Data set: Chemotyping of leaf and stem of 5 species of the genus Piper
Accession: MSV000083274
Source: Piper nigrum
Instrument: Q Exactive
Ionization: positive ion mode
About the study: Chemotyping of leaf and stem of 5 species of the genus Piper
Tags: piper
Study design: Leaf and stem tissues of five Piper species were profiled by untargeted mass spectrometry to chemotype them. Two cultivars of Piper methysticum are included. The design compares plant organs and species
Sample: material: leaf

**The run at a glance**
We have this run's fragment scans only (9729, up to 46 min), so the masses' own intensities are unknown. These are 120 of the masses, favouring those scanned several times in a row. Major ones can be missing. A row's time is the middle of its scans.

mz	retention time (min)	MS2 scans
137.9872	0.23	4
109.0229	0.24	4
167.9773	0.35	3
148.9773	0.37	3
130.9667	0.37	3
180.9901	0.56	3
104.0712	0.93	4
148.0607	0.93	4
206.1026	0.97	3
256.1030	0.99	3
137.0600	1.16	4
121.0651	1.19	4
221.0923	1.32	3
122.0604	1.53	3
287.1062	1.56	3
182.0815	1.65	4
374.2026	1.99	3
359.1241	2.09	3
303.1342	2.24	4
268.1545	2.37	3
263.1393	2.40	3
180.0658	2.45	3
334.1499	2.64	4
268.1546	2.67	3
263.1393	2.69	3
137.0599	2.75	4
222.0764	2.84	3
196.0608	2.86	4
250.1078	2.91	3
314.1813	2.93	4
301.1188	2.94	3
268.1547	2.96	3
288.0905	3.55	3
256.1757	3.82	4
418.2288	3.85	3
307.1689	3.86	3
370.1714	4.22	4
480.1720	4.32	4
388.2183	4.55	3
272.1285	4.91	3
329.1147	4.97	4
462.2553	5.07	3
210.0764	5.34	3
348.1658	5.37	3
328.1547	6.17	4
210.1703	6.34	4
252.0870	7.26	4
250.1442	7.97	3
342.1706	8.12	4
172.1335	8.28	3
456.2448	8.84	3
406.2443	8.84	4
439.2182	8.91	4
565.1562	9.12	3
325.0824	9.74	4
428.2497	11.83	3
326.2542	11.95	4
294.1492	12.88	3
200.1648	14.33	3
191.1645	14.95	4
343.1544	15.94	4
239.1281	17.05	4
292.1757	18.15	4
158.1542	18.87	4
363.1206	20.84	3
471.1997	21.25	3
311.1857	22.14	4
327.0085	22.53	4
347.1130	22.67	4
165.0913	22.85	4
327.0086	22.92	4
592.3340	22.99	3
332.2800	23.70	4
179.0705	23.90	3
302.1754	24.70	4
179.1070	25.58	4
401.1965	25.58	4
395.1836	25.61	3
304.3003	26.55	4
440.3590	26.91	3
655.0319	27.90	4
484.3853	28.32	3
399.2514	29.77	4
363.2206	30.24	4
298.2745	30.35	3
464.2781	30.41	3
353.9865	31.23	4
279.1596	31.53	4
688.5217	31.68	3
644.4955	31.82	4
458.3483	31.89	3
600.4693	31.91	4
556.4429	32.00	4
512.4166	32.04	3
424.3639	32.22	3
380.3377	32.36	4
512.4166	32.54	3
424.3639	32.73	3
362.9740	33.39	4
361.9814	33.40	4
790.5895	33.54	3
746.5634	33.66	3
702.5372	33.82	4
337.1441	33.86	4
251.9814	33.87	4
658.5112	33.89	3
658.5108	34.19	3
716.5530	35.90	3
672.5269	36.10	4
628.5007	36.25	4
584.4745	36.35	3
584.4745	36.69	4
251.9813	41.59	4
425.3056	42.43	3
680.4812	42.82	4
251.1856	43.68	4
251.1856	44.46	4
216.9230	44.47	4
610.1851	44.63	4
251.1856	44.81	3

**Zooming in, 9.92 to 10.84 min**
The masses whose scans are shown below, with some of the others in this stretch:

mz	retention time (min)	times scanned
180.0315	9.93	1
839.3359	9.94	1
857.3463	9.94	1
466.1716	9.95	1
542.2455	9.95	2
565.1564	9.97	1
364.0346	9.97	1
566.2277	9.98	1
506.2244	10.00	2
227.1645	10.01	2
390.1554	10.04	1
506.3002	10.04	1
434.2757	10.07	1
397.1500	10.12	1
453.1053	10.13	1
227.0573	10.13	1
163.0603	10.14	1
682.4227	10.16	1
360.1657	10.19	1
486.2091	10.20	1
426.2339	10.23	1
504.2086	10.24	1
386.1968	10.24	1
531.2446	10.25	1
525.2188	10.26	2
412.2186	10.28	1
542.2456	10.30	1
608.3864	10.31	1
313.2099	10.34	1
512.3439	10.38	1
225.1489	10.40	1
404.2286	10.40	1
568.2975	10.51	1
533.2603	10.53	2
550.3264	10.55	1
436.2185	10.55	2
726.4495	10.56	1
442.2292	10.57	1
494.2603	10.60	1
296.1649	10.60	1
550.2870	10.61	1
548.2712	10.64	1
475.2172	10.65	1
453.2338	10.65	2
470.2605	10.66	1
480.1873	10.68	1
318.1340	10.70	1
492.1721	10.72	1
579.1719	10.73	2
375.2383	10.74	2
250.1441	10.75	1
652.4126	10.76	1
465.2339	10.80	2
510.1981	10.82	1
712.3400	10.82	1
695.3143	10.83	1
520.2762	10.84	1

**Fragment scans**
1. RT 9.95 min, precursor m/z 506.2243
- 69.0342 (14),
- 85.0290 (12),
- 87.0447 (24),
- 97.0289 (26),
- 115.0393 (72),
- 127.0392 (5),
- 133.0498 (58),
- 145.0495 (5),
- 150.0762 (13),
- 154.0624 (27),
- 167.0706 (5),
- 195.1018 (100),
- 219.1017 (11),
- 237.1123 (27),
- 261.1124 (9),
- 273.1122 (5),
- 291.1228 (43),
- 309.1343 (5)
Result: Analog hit: a known compound | CC(C)=CCc1cc(OC2OC(COC3OCC(O)(CO)C3O)C(O)C(O)C2O)ccc1O | [M+NH4]+ | delta +15.9949 | +O. So [M+NH4]+ of C22H32O12. The link is tentative.
Annotated peaks: 69.0342 C4H5O+ | 85.0290 C4H5O2+ | 87.0447 C4H7O2+ | 97.0289 C5H5O2+ | 115.0393 C5H7O3+ | 127.0392 C6H7O3+ | 133.0498 C5H9O4+ | 145.0495 C6H9O4+ | 150.0762 C5H12NO4+ | 195.1018 C11H15O3+ | 219.1017 C13H15O3+ | 237.1123 C13H17O4+ | 261.1124 C15H17O4+ | 273.1122 C16H17O4+ | 309.1343 C16H21O6+ (loss of C6H15NO6)

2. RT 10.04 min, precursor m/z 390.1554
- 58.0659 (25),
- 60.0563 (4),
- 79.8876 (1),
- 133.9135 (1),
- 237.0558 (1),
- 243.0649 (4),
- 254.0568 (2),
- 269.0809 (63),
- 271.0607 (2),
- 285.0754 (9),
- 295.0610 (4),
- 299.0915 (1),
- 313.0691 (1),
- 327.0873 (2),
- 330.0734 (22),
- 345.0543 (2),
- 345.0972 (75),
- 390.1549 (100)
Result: C20H24NO7+; most likely C20H23NO7 as [M+H]+. No structure assigned. Likely class: Naphthofurans.
Annotated peaks: 58.0659 C3H8N+ | 243.0649 C14H11O4+ (loss of C6H13NO3) | 269.0809 C16H13O4+ (loss of C4H11NO3) | 285.0754 C16H13O5+ (loss of C4H11NO2) | 295.0610 C17H11O5+ | 330.0734 C17H14O7+• | 345.0972 C18H17O7+ (loss of C2H7N) | 390.1549 C20H24NO7+ precursor

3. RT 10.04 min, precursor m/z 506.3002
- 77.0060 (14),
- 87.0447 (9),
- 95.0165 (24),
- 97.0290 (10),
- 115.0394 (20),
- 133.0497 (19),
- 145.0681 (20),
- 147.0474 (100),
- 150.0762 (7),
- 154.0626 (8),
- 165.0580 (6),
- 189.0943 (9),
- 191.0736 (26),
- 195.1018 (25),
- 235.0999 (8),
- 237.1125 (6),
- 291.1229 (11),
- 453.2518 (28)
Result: Fragments with one fitting formula: 150.0762 C5H12NO4+, 133.0497 C5H9O4+, 115.0394 C5H7O3+, 97.0290 C5H5O2+, 87.0447 C4H7O2+.

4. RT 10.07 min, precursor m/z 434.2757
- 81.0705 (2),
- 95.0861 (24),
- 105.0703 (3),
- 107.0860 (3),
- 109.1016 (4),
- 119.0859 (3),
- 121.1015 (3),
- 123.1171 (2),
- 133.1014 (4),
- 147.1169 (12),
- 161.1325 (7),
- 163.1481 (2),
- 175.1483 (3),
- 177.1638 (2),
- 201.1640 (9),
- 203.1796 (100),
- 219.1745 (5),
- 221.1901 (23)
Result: Best ion formula, uncertain: C21H40NO8+.
Annotated peaks: 95.0861 C7H11+ | 109.1016 C8H13+ | 133.1014 C10H13+ | 147.1169 C11H15+ | 161.1325 C12H17+ | 201.1640 C15H21+ | 203.1796 C15H23+ | 219.1745 C15H23O+ | 221.1901 C15H25O+

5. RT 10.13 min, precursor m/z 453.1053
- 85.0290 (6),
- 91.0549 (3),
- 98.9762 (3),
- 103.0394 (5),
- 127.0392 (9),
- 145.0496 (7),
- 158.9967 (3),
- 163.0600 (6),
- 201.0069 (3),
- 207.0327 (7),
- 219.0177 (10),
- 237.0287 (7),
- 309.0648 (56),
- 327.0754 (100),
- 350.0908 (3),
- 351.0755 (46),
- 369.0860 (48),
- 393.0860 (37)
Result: Fragments with one fitting formula: 145.0496 C6H9O4+, 127.0392 C6H7O3+, 103.0394 C4H7O3+, 85.0290 C4H5O2+.

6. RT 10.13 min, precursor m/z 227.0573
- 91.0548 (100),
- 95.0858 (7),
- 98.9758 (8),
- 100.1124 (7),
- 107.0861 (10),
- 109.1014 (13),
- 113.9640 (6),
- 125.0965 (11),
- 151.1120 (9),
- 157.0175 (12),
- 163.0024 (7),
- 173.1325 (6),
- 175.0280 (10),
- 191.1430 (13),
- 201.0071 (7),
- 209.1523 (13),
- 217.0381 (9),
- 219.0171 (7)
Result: Fragments with one fitting formula: 107.0861 C8H11+, 95.0858 C7H11+, 91.0548 C7H7+. Often a marker: 91.0548 (benzyl or tropylium); isomers are possible.

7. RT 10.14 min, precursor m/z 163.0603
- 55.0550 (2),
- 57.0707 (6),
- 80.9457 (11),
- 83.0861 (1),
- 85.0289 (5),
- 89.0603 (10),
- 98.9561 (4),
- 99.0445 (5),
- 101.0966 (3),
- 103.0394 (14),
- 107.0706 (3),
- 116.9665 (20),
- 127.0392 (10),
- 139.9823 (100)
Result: The ion is C6H11O5+. Much of the strong signal is not assigned to this ion.

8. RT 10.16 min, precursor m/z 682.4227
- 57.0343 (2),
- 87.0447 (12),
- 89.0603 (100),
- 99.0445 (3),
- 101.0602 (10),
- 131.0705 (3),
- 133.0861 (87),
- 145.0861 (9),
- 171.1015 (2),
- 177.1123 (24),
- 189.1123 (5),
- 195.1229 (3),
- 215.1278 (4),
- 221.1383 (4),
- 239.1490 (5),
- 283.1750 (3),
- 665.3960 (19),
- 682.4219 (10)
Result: C29H64NO16+; most likely C29H60O16 as [M+NH4]+. No structure assigned.
Ranked candidates for C29H60O16 [M+NH4]+: OCCOCCOCCOCCOCCOCCOCCOCC(O)COCCOCCOCCOCCOCCOCCO (in silico), p=0.09 | COC(O)COCCOCCOCCOCCOCCOCCOCCOCCOCCOCCOCCOCCOCCO, p=0.05 | OCCOCCOCCOCCOCCOCCOCC(O)CC(O)COCCOCCOCCOCCOCCOCCO (in silico), p=0.03 | other, p=0.83
Annotated peaks: 87.0447 C4H7O2+ | 89.0603 C4H9O2+ | 101.0602 C5H9O2+ | 133.0861 C6H13O3+ | 145.0861 C7H13O3+ | 177.1123 C8H17O4+ | 189.1123 C9H17O4+ | 239.1490 C10H23O6+ | 665.3960 C29H61O16+ (loss of NH3) | 682.4219 C29H64NO16+ precursor

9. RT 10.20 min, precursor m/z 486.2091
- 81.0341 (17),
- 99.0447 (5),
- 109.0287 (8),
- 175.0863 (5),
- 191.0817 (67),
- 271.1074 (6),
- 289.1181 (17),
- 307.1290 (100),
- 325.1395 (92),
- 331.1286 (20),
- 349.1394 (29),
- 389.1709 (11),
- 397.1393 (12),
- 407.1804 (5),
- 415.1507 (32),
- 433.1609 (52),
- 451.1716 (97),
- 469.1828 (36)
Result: C21H32N3O10+; most likely C21H28N2O10 as [M+NH4]+. No structure assigned.
Annotated peaks: 81.0341 C5H5O+ | 99.0447 C5H7O2+ | 109.0287 C6H5O2+ | 175.0863 C10H11N2O+ | 191.0817 C10H11N2O2+ | 289.1181 C15H17N2O4+ (loss of C6H15NO6) | 307.1290 C15H19N2O5+ (loss of C6H13NO5) | 325.1395 C15H21N2O6+ (loss of C6H11NO4) | 349.1394 C17H21N2O6+ (loss of C4H11NO4) | 389.1709 C20H25N2O6+ | 397.1393 C21H21N2O6+ | 415.1507 C21H23N2O7+ | 433.1609 C21H25N2O8+ (loss of 2 H2O + NH3) | 451.1716 C21H27N2O9+ (loss of H2O + NH3) | 469.1828 C21H29N2O10+ (loss of NH3)

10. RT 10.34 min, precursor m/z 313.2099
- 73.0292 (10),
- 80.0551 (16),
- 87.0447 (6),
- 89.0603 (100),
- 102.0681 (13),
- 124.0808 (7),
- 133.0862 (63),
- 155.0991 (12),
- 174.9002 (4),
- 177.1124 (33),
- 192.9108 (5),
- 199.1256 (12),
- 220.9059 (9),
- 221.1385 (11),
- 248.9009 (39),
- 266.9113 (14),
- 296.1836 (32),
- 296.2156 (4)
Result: Precursor loses NH3 to 296.1836. Fragments with one fitting formula: 133.0862 C6H13O3+, 89.0603 C4H9O2+, 87.0447 C4H7O2+. Often a marker: 133.0862 (polyethylene glycol unit), 89.0603 (polyethylene glycol unit); isomers are possible.

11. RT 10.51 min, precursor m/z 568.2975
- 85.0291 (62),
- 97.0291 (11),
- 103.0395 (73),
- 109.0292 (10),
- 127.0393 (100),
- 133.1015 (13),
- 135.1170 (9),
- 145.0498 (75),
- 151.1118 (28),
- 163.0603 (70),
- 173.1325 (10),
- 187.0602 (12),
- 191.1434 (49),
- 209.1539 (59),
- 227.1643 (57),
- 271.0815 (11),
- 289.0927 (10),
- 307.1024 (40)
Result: C25H46NO13+; most likely C25H42O13 as [M+NH4]+. No structure assigned.
Annotated peaks: 85.0291 C4H5O2+ | 97.0291 C5H5O2+ | 103.0395 C4H7O3+ | 109.0292 C6H5O2+ | 127.0393 C6H7O3+ | 133.1015 C10H13+ | 135.1170 C10H15+ | 145.0498 C6H9O4+ | 151.1118 C10H15O+ | 163.0603 C6H11O5+ | 173.1325 C13H17+ | 187.0602 C8H11O5+ | 191.1434 C13H19O+ | 209.1539 C13H21O2+ | 227.1643 C13H23O3+ | 271.0815 C12H15O7+ | 289.0927 C12H17O8+ | 307.1024 C12H19O9+

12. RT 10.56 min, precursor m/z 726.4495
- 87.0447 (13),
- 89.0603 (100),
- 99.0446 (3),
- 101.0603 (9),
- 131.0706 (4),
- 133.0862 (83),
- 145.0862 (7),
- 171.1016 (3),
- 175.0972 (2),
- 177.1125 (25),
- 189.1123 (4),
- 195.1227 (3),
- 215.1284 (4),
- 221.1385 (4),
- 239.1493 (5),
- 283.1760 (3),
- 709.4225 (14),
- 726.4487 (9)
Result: C31H68NO17+; most likely C31H64O17 as [M+NH4]+. No structure assigned. Likely class: Glycerolipids.
Ranked candidates for C31H64O17 [M+NH4]+: OCCOCCOCCOCCOCCOCCOCCOCC(O)COCCOCCOCCOCCOCCOCCOCCO (in silico), p=0.07 | OCCOCCOCCOCCOCCOCCOCCOCCOCC(O)COCCOCCOCCOCCOCCOCCO (in silico), p=0.03 | other, p=0.90
Annotated peaks: 87.0447 C4H7O2+ | 89.0603 C4H9O2+ | 101.0603 C5H9O2+ | 133.0862 C6H13O3+ | 145.0862 C7H13O3+ | 177.1125 C8H17O4+ | 239.1493 C10H23O6+ | 709.4225 C31H65O17+ (loss of NH3) | 726.4487 C31H68NO17+ precursor

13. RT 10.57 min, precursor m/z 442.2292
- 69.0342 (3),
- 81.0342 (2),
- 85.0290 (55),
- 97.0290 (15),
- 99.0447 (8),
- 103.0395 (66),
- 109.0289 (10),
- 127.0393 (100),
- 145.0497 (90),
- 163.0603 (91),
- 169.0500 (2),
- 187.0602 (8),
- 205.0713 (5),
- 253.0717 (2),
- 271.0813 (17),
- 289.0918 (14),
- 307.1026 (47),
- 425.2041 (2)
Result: C18H36NO11+; most likely C18H32O11 as [M+NH4]+. No structure assigned.
Annotated peaks: 85.0290 C4H5O2+ | 97.0290 C5H5O2+ | 99.0447 C5H7O2+ | 103.0395 C4H7O3+ | 109.0289 C6H5O2+ | 127.0393 C6H7O3+ | 145.0497 C6H9O4+ | 163.0603 C6H11O5+ | 187.0602 C8H11O5+ | 205.0713 C8H13O6+

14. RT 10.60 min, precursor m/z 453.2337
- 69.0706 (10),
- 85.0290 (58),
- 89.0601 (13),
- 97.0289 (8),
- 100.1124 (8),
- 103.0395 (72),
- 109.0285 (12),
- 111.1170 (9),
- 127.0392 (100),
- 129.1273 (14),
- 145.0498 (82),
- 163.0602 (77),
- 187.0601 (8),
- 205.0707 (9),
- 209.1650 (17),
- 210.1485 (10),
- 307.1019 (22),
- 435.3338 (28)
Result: C20H37O11+; most likely C20H36O11 as [M+H]+. No structure assigned.
Annotated peaks: 69.0706 C5H9+ | 85.0290 C4H5O2+ | 89.0601 C4H9O2+ | 97.0289 C5H5O2+ | 103.0395 C4H7O3+ | 109.0285 C6H5O2+ | 111.1170 C8H15+ | 127.0392 C6H7O3+ | 129.1273 C8H17O+ | 145.0498 C6H9O4+ | 163.0602 C6H11O5+ | 187.0601 C8H11O5+ | 205.0707 C8H13O6+

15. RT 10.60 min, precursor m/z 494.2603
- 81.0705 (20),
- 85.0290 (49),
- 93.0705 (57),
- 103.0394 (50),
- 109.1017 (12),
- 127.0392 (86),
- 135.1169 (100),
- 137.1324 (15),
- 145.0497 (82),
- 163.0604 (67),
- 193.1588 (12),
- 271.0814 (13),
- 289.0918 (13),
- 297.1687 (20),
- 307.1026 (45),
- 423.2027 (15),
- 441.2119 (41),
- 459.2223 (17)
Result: C22H40NO11+; most likely C22H36O11 as [M+NH4]+. No structure assigned.
Annotated peaks: 81.0705 C6H9+ | 85.0290 C4H5O2+ | 93.0705 C7H9+ | 103.0394 C4H7O3+ | 109.1017 C8H13+ | 127.0392 C6H7O3+ | 135.1169 C10H15+ | 137.1324 C10H17+ | 145.0497 C6H9O4+ | 163.0604 C6H11O5+ | 193.1588 C13H21O+ | 271.0814 C12H15O7+ | 289.0918 C12H17O8+ | 307.1026 C12H19O9+ (loss of C10H21NO2) | 423.2027 C22H31O8+ | 441.2119 C22H33O9+ (loss of 2 H2O + NH3) | 459.2223 C22H35O10+ (loss of H2O + NH3)

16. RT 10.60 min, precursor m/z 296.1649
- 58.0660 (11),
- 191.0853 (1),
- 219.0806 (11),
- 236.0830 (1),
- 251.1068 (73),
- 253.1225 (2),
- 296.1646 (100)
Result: C19H22NO2+; most likely C19H22NO2 as [M]+. No structure assigned. Likely class: Aporphines.
Ranked candidates for C19H22NO2 [M]+: COc1ccc2c(c1O)-c1cccc3c1C(C2)[N+](C)(C)CC3, p=0.14 | COc1cc2c3c(c1O)-c1ccccc1CC3[N+](C)(C)CC2 (in silico), p=0.12 | Annonamine, COc1c(O)cc2c3c1-c1ccccc1CC3[N+](C)(C)CC2, p=0.08 | other, p=0.66
Annotated peaks: 58.0660 C3H8N+ | 219.0806 C16H11O+ | 251.1068 C17H15O2+ (loss of C2H7N) | 296.1646 C19H22NO2+ precursor

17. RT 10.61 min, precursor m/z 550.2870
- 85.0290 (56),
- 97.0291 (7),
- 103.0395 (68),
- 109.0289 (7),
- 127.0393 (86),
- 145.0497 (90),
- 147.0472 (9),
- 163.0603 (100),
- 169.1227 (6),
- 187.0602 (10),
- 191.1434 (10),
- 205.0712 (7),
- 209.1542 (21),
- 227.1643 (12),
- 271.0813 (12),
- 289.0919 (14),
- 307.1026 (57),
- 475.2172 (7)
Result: C25H44NO12+; most likely C25H40O12 as [M+NH4]+. No structure assigned.
Annotated peaks: 85.0290 C4H5O2+ | 97.0291 C5H5O2+ | 103.0395 C4H7O3+ | 109.0289 C6H5O2+ | 127.0393 C6H7O3+ | 145.0497 C6H9O4+ | 163.0603 C6H11O5+ | 169.1227 C10H17O2+ | 187.0602 C8H11O5+ | 191.1434 C13H19O+ | 205.0712 C8H13O6+ | 209.1542 C13H21O2+ | 227.1643 C13H23O3+ | 271.0813 C12H15O7+ | 289.0919 C12H17O8+ | 307.1026 C12H19O9+ | 475.2172 C22H35O11+ (loss of C3H9NO)

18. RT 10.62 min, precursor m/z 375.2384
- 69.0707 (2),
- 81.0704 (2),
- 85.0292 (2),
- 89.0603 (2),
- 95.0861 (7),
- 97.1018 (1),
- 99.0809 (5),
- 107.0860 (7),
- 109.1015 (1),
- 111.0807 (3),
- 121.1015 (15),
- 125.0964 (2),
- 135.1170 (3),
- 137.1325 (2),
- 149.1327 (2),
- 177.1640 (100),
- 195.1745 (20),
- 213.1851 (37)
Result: [M+H]+ of C19H34O7; a weak lead is Tsangane L 3-glucoside, CC1=C(CCC(C)O)C(C)(C)CC(OC2OC(CO)C(O)C(O)C2O)C1 or something close to it. Likely class: Prenol lipids.
Ranked candidates for C19H34O7 [M+H]+: Tsangane L 3-glucoside, CC1=C(CCC(C)O)C(C)(C)CC(OC2OC(CO)C(O)C(O)C2O)C1, p=0.33 | CC1=C(CCC(C)OC2OC(CO)C(O)C(O)C2O)C(C)(C)CC(O)C1, p=0.12 | other, p=0.55
Annotated peaks: 95.0861 C7H11+ | 99.0809 C6H11O+ | 107.0860 C8H11+ | 121.1015 C9H13+ | 177.1640 C13H21+ (loss of C6H14O7) | 195.1745 C13H23O+ (loss of C6H12O6) | 213.1851 C13H25O2+ (loss of C6H10O5)

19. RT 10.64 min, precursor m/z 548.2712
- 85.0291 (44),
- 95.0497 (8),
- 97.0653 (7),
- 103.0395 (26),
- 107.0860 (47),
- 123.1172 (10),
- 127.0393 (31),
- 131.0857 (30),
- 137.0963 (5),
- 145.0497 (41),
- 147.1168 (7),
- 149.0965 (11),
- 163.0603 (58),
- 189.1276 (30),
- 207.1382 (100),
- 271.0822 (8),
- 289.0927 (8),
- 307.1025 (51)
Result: C25H42NO12+; most likely C25H38O12 as [M+NH4]+. No structure assigned.
Ranked candidates for C25H38O12 [M+NH4]+: CC1=CC(=O)CC(C)(C)C1(O)C=CC(C)OC1OC(COC(=O)CC(C)(O)CC(=O)O)C(O)C(O)C1O, p=0.15 | CC(=O)C=C=C1C(C)(C)CC(O)CC1(C)OC1OC(COC(=O)CC(C)(O)CC(=O)O)C(O)C(O)C1O (in silico), p=0.06 | other, p=0.79
Annotated peaks: 85.0291 C4H5O2+ | 95.0497 C6H7O+ | 97.0653 C6H9O+ | 103.0395 C4H7O3+ | 107.0860 C8H11+ | 123.1172 C9H15+ | 127.0393 C6H7O3+ | 131.0857 C10H11+ | 137.0963 C9H13O+ | 145.0497 C6H9O4+ | 147.1168 C11H15+ | 149.0965 C10H13O+ | 163.0603 C6H11O5+ | 189.1276 C13H17O+ | 207.1382 C13H19O2+ | 271.0822 C12H15O7+ | 289.0927 C12H17O8+ | 307.1025 C12H19O9+

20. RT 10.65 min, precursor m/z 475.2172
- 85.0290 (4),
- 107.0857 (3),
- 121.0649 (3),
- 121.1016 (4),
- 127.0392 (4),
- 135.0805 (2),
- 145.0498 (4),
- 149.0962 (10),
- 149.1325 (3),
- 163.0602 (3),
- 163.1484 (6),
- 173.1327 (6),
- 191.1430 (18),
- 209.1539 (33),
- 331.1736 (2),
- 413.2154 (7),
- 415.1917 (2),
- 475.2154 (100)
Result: Comes out with scan 14, and the two masses fit one molecule, C20H36O11, as [M+H]+ there and [M+Na]+ here. Going by this scan only: Fragments with one fitting formula: 173.1327 C13H17+, 163.1484 C12H19+, 163.0602 C6H11O5+, 149.1325 C11H17+, 149.0962 C10H13O+, 145.0498 C6H9O4+, 135.0805 C9H11O+, 127.0392 C6H7O3+, 121.1016 C9H13+, 121.0649 C8H9O+, 107.0857 C8H11+, 85.0290 C4H5O2+. Candidate ion formulas, none certain: C22H35O11+ 0.25.

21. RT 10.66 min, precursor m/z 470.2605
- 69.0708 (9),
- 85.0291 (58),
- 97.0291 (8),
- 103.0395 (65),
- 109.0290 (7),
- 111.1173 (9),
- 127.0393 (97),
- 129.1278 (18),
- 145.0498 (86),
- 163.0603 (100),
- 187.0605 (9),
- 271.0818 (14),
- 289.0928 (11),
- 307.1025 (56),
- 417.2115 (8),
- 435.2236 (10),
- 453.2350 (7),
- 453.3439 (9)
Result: Comes out with scan 14, and the two masses fit one molecule, C20H36O11, as [M+H]+ there and [M+NH4]+ here. That would make the ion C20H40NO11+.
Annotated peaks: 69.0708 C5H9+ | 85.0291 C4H5O2+ | 97.0291 C5H5O2+ | 103.0395 C4H7O3+ | 109.0290 C6H5O2+ | 111.1173 C8H15+ | 127.0393 C6H7O3+ | 129.1278 C8H17O+ | 145.0498 C6H9O4+ | 163.0603 C6H11O5+ | 187.0605 C8H11O5+ | 417.2115 C20H33O9+ (loss of 2 H2O + NH3) | 435.2236 C20H35O10+ (loss of H2O + NH3) | 453.2350 C20H37O11+ (loss of NH3)

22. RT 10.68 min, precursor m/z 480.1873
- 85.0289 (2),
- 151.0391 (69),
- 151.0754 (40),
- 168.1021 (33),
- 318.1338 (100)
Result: Best ion formula, uncertain: C23H30NO10+.
Annotated peaks: 151.0391 C8H7O3+ | 151.0754 C9H11O2+ | 168.1021 C9H14NO2+ | 318.1338 C17H20NO5+ (loss of C6H10O5)

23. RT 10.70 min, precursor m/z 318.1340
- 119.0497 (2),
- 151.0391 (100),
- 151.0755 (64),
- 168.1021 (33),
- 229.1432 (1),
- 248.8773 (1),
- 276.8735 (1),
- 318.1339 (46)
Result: The ion is C17H20NO5+. Likely class: Phenols.
Annotated peaks: 151.0391 C8H7O3+ (loss of C9H13NO2) | 151.0755 C9H11O2+ (loss of C8H9NO3) | 168.1021 C9H14NO2+ (loss of C8H6O3) | 318.1339 C17H20NO5+ precursor

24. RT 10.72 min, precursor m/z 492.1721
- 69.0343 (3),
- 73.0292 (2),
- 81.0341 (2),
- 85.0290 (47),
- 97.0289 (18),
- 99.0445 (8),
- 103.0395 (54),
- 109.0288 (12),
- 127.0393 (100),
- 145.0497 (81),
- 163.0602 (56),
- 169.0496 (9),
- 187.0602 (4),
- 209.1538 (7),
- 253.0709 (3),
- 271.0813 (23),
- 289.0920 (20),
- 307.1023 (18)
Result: C20H30NO13+; most likely C20H26O13 as [M+NH4]+. No structure assigned.
Annotated peaks: 85.0290 C4H5O2+ | 97.0289 C5H5O2+ | 99.0445 C5H7O2+ | 103.0395 C4H7O3+ | 109.0288 C6H5O2+ | 127.0393 C6H7O3+ | 145.0497 C6H9O4+ | 163.0602 C6H11O5+ | 169.0496 C8H9O4+ | 209.1538 C13H21O2+ | 271.0813 C12H15O7+ | 289.0920 C12H17O8+ | 307.1023 C12H19O9+ (loss of C8H11NO4)

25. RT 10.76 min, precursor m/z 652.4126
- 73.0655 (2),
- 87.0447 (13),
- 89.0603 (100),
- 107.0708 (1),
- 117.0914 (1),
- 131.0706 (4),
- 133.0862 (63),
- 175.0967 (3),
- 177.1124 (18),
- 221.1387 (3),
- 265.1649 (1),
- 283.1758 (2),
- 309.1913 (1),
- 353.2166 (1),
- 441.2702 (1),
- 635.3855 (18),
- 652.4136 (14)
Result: Level 3: C28H58O15 | [M+NH4]+ | HO-PEG14-OH or isomer | OCCOCCOCCOCCOCCOCCOCCOCCOCCOCCOCCOCCOCCOCCO.
Annotated peaks: 73.0655 C4H9O+ | 87.0447 C4H7O2+ | 89.0603 C4H9O2+ | 117.0914 C6H13O2+ | 131.0706 C6H11O3+ | 133.0862 C6H13O3+ | 175.0967 C8H15O4+ | 177.1124 C8H17O4+ | 221.1387 C10H21O5+ | 635.3855 C28H59O15+ (loss of NH3) | 652.4136 C28H62NO15+ precursor

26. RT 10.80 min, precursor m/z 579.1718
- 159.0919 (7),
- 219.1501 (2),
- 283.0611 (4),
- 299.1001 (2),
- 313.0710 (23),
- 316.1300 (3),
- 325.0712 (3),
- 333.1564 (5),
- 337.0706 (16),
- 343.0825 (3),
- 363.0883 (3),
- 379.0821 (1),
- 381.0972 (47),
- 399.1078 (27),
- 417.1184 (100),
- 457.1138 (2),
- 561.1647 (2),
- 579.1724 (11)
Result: C27H31O14+; most likely C27H30O14 as [M+H]+. No structure assigned. Likely class: Flavonoids.
Annotated peaks: 313.0710 C17H13O6+ | 337.0706 C19H13O6+ | 381.0972 C21H17O7+ (loss of C6H14O7) | 399.1078 C21H19O8+ (loss of C6H12O6) | 417.1184 C21H21O9+ (loss of C6H10O5) | 579.1724 C27H31O14+ precursor

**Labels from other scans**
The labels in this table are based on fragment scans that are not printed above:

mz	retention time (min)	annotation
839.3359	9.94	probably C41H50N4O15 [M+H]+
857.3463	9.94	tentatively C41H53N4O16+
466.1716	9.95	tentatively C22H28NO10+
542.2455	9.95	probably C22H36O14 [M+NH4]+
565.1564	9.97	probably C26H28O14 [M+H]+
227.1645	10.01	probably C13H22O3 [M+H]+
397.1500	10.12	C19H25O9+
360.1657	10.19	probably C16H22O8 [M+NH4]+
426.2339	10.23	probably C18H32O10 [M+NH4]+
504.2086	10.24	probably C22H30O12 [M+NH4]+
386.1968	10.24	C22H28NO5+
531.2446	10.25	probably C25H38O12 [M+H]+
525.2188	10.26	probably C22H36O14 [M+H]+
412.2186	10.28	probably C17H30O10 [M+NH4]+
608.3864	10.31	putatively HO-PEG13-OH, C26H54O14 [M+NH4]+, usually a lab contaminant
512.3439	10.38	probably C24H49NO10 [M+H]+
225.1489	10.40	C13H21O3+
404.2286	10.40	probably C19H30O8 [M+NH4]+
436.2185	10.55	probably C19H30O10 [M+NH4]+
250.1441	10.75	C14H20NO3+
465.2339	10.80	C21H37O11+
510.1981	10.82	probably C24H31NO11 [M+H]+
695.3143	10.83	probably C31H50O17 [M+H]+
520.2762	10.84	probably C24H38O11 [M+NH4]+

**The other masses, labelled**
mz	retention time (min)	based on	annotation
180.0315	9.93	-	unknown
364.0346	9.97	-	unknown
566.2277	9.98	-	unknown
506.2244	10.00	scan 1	probably C22H32O12 [M+NH4]+
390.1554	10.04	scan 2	probably C20H23NO7 [M+H]+
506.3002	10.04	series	probably a PEG-type polymer or detergent, in a series 44.026 Da apart in neutral mass
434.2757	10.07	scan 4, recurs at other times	tentatively C21H40NO8+ (perhaps background, or a peak's tail)
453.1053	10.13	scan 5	unknown
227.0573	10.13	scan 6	unknown
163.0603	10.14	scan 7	probably C6H11O5+ (the spectrum may be mixed)
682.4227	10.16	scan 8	probably C29H60O16 [M+NH4]+, in a PEG-type series, so probably a contaminant
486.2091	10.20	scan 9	probably C21H28N2O10 [M+NH4]+
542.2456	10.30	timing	probably [M+NH4]+ of the molecule that gives 525.2188 (C22H36O14)
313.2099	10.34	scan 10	unknown
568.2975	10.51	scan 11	probably C25H42O13 [M+NH4]+
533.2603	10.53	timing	probably [M+H-H2O]+ of the molecule that gives 568.2975 (C25H42O13)
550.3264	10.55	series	probably a PEG-type polymer or detergent, in a series 44.026 Da apart in neutral mass
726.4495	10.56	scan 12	probably C31H64O17 [M+NH4]+, in a PEG-type series, so probably a contaminant
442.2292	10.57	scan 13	probably C18H32O11 [M+NH4]+
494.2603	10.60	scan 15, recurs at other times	probably C22H36O11 [M+NH4]+ (perhaps background, or a peak's tail)
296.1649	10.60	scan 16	probably C19H22NO2 [M]+
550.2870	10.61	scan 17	probably C25H40O12 [M+NH4]+
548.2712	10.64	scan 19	probably C25H38O12 [M+NH4]+
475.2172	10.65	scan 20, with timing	probably [M+Na]+ of the molecule that gives 453.2338 (C20H36O11)
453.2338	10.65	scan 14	probably C20H36O11 [M+H]+
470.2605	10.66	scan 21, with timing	probably [M+NH4]+ of the molecule that gives 453.2338 (C20H36O11)
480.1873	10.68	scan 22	tentatively C23H30NO10+
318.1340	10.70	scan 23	C17H20NO5+
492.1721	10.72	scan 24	probably C20H26O13 [M+NH4]+
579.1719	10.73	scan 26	probably C27H30O14 [M+H]+
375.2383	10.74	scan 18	tentatively Tsangane L 3-glucoside or an isomer, C19H34O7 [M+H]+
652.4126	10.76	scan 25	tentatively HO-PEG14-OH or an isomer, C28H58O15 [M+NH4]+, usually a lab contaminant
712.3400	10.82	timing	probably [M+NH4]+ of the molecule that gives 695.3143 (C31H50O17)

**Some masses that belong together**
- At 10.26 min, 2 masses probably come from one molecule, C22H36O14: 525.2188 [M+H]+ and 542.2456 [M+NH4]+.
- At 10.51 min, 2 masses probably come from one molecule, C25H42O13: 568.2975 [M+NH4]+ and 533.2603 [M+H-H2O]+.
- At 10.65 min, 3 masses probably come from one molecule, C20H36O11: 453.2338 [M+H]+, 475.2172 [M+Na]+ and 470.2605 [M+NH4]+.
- At 10.83 min, 2 masses probably come from one molecule, C31H50O17: 695.3143 [M+H]+ and 712.3400 [M+NH4]+.